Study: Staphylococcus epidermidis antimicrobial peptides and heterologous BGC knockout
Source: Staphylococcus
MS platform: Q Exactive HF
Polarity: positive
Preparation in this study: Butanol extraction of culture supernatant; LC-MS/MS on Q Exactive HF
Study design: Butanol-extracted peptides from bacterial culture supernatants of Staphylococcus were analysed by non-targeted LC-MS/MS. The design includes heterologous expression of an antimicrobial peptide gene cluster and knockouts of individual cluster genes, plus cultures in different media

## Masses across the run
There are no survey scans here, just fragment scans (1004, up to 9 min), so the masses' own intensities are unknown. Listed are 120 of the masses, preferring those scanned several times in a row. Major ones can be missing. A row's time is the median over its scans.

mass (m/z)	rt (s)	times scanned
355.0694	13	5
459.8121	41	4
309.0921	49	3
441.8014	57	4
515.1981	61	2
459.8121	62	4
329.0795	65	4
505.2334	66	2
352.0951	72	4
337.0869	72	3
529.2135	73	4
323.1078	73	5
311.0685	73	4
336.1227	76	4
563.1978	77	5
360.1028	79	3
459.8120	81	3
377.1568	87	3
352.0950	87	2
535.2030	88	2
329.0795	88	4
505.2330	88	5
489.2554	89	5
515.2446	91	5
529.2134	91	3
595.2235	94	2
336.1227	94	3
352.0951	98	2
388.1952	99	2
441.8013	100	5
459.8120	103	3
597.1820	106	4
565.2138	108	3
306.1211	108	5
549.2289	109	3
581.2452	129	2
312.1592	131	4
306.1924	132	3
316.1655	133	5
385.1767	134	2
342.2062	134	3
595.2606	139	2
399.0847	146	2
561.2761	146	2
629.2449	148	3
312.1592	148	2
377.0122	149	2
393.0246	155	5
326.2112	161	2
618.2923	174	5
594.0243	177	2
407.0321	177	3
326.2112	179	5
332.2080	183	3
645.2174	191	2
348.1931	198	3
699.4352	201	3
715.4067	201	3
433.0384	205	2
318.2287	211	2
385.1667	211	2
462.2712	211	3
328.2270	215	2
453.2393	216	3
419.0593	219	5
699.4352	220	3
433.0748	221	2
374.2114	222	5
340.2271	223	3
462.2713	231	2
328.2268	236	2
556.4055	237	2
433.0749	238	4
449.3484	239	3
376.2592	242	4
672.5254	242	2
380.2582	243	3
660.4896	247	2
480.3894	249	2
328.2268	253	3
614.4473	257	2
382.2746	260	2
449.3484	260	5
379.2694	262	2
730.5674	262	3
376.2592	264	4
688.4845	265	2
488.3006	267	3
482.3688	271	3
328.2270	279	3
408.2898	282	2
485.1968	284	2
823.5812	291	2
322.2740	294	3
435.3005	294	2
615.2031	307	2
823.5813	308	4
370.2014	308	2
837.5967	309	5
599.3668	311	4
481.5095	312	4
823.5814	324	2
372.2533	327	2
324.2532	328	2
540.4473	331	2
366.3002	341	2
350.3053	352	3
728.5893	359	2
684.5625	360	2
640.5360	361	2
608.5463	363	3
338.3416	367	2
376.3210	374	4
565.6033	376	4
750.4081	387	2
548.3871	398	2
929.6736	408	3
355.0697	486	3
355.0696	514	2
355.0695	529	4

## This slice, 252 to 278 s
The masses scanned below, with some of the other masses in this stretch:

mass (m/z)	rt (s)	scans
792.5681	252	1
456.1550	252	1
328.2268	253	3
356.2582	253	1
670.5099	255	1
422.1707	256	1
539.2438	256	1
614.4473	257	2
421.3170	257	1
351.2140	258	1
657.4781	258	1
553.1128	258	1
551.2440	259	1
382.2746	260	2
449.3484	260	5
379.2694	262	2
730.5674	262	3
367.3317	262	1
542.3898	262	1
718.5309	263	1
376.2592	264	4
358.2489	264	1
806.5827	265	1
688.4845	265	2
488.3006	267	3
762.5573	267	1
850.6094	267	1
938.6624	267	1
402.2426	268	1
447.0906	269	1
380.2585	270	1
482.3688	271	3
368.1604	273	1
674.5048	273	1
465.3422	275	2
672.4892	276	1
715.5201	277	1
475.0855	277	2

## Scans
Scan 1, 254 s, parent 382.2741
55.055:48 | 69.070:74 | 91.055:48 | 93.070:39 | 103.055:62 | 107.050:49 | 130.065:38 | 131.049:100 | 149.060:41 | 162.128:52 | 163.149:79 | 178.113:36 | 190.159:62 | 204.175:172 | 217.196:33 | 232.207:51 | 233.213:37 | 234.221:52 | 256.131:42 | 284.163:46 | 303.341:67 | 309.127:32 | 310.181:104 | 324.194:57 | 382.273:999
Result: Best ion formula, uncertain: C25H36NO2+.
Assigned peaks: 382.273 C25H36NO2+ (precursor); 310.181 C20H24NO2+ loss of C5H12; 232.207 C16H26N+; 217.196 C16H25+; 204.175 C14H22N+; 190.159 C13H20N+; 163.149 C12H19+; 162.128 C11H16N+; 149.060 C9H9O2+; 131.049 C9H7O+; 130.065 C9H8N+; 107.050 C7H7O+; 103.055 C8H7+; 93.070 C7H9+; 91.055 C7H7+; 69.070 C5H9+; 55.055 C4H7+

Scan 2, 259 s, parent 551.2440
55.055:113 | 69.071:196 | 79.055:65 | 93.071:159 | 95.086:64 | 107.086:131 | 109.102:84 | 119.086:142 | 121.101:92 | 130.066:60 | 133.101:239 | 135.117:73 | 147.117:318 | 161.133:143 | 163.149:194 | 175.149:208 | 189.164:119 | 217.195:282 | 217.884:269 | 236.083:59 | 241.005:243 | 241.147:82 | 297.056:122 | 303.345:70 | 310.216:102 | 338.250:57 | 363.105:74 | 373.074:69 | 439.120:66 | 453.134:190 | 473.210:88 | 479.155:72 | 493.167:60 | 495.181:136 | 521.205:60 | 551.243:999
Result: By mass alone: 163.149 C12H19+, 161.133 C12H17+, 147.117 C11H15+, 135.117 C10H15+, 121.101 C9H13+, 119.086 C9H11+, 109.102 C8H13+, 107.086 C8H11+, 95.086 C7H11+, 93.071 C7H9+, 79.055 C6H7+.

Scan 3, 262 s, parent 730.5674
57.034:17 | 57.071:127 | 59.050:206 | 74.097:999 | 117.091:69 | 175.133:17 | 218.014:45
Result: By mass alone: 117.091 C6H13O2+, 74.097 C4H12N+.

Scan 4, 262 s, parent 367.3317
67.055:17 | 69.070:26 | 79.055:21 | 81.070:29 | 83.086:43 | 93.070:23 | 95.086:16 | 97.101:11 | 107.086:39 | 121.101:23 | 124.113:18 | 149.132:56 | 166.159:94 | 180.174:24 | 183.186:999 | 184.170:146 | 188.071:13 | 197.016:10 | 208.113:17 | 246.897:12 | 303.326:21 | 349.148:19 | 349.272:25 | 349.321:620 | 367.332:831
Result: The ion is C22H43N2O2+. Likely class: Lactams.
Assigned peaks: 367.332 C22H43N2O2+ (precursor); 349.321 C22H41N2O+ loss of H2O; 184.170 C11H22NO+; 183.186 C11H23N2+; 166.159 C11H20N+; 149.132 C11H17+; 83.086 C6H11+

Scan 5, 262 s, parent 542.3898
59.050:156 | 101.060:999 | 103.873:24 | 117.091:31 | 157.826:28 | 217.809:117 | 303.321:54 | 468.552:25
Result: C26H56NO10+; most likely C26H52O10 as [M+NH4]+. No structure assigned.
Assigned peaks: 101.060 C5H9O2+; 59.050 C3H7O+
Chance of each structure for C26H52O10 [M+NH4]+: CC(=O)OCC(C)OCC(C)OCC(C)OCC(C)OCC(C)OCC(C)OCC(C)OCC(C)O (in silico) (15%); CC(=O)OCCCOCCCOCCCOCCCOCCCOCCCOCCCOCCCO (9%); CC(=O)OC(C)COC(C)COC(C)COC(C)COC(C)COC(C)COC(C)COC(C)CO (in silico) (3%); something else (73%)

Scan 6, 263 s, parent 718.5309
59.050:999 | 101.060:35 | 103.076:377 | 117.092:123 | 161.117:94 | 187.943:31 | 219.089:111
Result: C35H76NO13+; most likely C35H72O13 as [M+NH4]+. No structure assigned. Likely class: Organooxygen compounds.
Assigned peaks: 219.089 C12H13NO3+•; 161.117 C8H17O3+; 117.092 C6H13O2+; 103.076 C5H11O2+; 59.050 C3H7O+

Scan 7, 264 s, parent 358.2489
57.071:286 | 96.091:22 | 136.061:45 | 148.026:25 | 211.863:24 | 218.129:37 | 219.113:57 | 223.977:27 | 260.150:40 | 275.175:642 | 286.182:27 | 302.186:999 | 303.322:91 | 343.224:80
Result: C21H32N3O2+; most likely C21H31N3O2 as [M+H]+. No structure assigned.
Assigned peaks: 302.186 C17H24N3O2+ loss of C4H8; 275.175 C16H23N2O2+ loss of C5H9N; 219.113 C12H15N2O2+; 57.071 C4H9+

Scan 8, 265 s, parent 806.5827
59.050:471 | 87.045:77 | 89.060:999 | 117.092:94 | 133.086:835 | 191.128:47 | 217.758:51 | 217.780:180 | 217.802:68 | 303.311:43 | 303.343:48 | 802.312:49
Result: By mass alone: 133.086 C6H13O3+, 117.092 C6H13O2+, 89.060 C4H9O2+.

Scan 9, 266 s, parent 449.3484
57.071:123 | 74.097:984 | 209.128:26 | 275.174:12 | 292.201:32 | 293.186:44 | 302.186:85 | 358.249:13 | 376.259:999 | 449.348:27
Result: Ranked ion formulas (unconfirmed): C25H45N4O3+, score 0.58. The first would be C25H44N4O3 as [M+H]+. Assuming C25H45N4O3+: peaks explained: 376.259 C21H34N3O3+, 293.186 C16H25N2O3+, 74.097 C4H12N+, 57.071 C4H9+.

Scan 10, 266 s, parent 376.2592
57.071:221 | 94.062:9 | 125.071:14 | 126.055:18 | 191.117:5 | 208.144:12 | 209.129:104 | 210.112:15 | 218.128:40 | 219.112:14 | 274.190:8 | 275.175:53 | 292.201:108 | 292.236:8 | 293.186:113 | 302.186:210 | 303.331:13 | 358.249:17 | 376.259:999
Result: Likely CC(C)(C)C(=O)Nc1cc(NC(=O)C(C)(C)C)cc(NC(=O)C(C)(C)C)c1 (C21H33N3O3, [M+H]+).
Assigned peaks: 376.259 C21H34N3O3+ (precursor); 358.249 C21H32N3O2+ loss of H2O; 293.186 C16H25N2O3+ loss of C5H9N; 219.112 C12H15N2O2+; 210.112 C11H16NO3+; 209.129 C11H17N2O2+; 208.144 C11H18N3O+; 126.055 C6H8NO2+; 125.071 C6H9N2O+; 57.071 C4H9+ from *C(C)(C)C
Chance of each structure for C21H33N3O3 [M+H]+: CC(C)(C)C(=O)Nc1cc(NC(=O)C(C)(C)C)cc(NC(=O)C(C)(C)C)c1 (75%); something else (25%)

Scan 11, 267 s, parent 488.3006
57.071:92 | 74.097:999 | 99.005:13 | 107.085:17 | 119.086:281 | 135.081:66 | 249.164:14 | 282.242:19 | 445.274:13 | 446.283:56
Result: Ranked ion formulas (unconfirmed): C28H42NO6+, score 0.76. Assuming C28H42NO6+: assigned product ions: 135.081 C9H11O+, 119.086 C9H11+, 74.097 C4H12N+, 57.071 C4H9+.

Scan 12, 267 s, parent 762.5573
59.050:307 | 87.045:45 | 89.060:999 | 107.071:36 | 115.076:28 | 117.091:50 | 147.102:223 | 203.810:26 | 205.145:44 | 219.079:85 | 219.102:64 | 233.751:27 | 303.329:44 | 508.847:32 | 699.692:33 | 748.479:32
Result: Best ion formula, uncertain: C37H80NO14+.
Assigned peaks: 219.102 C13H15O3+; 205.145 C10H21O4+; 147.102 C7H15O3+; 117.091 C6H13O2+; 89.060 C4H9O2+; 87.045 C4H7O2+; 59.050 C3H7O+
Chance of each structure for C37H76O14 [M+NH4]+: CC(CO)OCC(C)OCC(C)OCC(C)OCC(C)OCC(C)OCC(C)OCC(C)OCC(C)OCC(C)OCC(C)OCCOCCO (in silico) (6%); COCC(O)COC(C)COC(C)COC(C)COC(C)COC(C)COC(C)COC(C)COC(C)COC(C)COC(C)COC(C)CO (6%); something else (88%)

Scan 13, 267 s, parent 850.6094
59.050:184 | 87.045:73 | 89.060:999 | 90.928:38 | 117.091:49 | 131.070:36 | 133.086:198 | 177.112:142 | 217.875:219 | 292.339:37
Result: Best ion formula, uncertain: C41H88NO16+.
Assigned peaks: 177.112 C8H17O4+; 133.086 C6H13O3+; 117.091 C6H13O2+; 89.060 C4H9O2+; 87.045 C4H7O2+; 59.050 C3H7O+
Chance of each structure for C41H84O16 [M+NH4]+: CCCCCCCCCCCOCCOCCOCCOCCOCCOCCOCCOCCOCCOCCOCCOCCOCCOCCOCCO (42%); something else (58%)

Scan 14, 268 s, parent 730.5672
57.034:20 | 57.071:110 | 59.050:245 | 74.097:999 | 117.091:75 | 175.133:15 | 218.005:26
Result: By mass alone: 117.091 C6H13O2+, 74.097 C4H12N+, 59.050 C3H7O+.

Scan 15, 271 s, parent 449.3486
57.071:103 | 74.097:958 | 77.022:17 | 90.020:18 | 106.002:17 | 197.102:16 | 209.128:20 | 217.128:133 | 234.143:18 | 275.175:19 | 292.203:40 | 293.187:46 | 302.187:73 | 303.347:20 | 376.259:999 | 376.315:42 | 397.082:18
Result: By mass alone: 74.097 C4H12N+. Ranked ion formulas (unconfirmed): C25H45N4O3+, score 0.46.

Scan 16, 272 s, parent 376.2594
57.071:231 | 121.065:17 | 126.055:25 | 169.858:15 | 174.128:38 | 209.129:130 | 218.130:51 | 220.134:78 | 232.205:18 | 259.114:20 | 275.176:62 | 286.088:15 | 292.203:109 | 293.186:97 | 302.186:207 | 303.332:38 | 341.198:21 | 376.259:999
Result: Likely CC(C)(C)C(=O)Nc1cc(NC(=O)C(C)(C)C)cc(NC(=O)C(C)(C)C)c1 (C21H33N3O3, [M+H]+).
Assigned peaks: 376.259 C21H34N3O3+ (precursor); 302.186 C17H24N3O2+ loss of C4H10O; 293.186 C16H25N2O3+ loss of C5H9N; 292.203 C16H26N3O2+ from *Nc1cc(NC(=O)C(C)(C)C)cc(NC(=O)C(C)(C)C)c1; 275.176 C16H23N2O2+ from *c1cc(NC(=O)C(C)(C)C)cc(NC(=O)C(C)(C)C)c1; 220.134 C13H18NO2+; 218.130 C12H16N3O+; 209.129 C11H17N2O2+; 174.128 C12H16N+; 126.055 C6H8NO2+; 121.065 C8H9O+; 57.071 C4H9+ from *C(C)(C)C
Chance of each structure for C21H33N3O3 [M+H]+: CC(C)(C)C(=O)Nc1cc(NC(=O)C(C)(C)C)cc(NC(=O)C(C)(C)C)c1 (72%); something else (28%)

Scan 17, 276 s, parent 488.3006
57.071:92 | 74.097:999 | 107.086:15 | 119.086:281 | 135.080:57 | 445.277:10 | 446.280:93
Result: By mass alone: 135.080 C9H11O+, 119.086 C9H11+, 74.097 C4H12N+.

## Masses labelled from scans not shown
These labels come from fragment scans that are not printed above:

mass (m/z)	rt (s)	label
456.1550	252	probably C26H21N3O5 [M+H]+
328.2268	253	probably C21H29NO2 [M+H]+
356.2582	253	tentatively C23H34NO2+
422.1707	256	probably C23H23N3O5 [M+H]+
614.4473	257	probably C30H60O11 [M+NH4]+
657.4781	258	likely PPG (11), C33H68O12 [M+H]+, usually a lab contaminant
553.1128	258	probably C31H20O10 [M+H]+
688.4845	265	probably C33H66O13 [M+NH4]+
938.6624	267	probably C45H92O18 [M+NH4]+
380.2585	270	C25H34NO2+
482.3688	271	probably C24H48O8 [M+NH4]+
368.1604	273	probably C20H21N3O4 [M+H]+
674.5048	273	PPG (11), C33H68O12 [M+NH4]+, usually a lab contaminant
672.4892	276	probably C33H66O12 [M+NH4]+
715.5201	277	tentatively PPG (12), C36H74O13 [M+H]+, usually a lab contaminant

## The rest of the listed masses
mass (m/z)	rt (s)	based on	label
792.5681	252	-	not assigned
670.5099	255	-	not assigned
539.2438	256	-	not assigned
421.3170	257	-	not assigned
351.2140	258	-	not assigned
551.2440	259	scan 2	not assigned
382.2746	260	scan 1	tentatively C25H36NO2+
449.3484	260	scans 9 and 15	not assigned
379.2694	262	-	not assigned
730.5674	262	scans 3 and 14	not assigned
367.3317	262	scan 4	C22H43N2O2+
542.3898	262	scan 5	probably C26H52O10 [M+NH4]+
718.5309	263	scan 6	probably C35H72O13 [M+NH4]+
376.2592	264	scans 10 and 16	likely CC(C)(C)C(=O)Nc1cc(NC(=O)C(C)(C)C)cc(NC(=O)C(C)(C)C)c1, C21H33N3O3 [M+H]+, usually a lab contaminant
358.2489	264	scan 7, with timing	probably [M+H-H2O]+ of the molecule that gives 376.2592 (C21H33N3O3), usually a lab contaminant
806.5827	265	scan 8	not assigned
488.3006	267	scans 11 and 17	not assigned
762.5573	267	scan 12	tentatively C37H80NO14+
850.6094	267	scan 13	tentatively C41H88NO16+
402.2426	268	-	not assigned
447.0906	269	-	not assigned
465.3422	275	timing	probably [M+H]+ of the molecule that gives 482.3688 (C24H48O8)
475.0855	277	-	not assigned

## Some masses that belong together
- At 264 s, 2 masses probably come from one molecule, likely CC(C)(C)C(=O)Nc1cc(NC(=O)C(C)(C)C)cc(NC(=O)C(C)(C)C)c1 (C21H33N3O3), usually a lab contaminant: 376.2592 [M+H]+ and 358.2489 [M+H-H2O]+.
- At 271 s, 2 masses probably come from one molecule, C24H48O8: 482.3688 [M+NH4]+ and 465.3422 [M+H]+.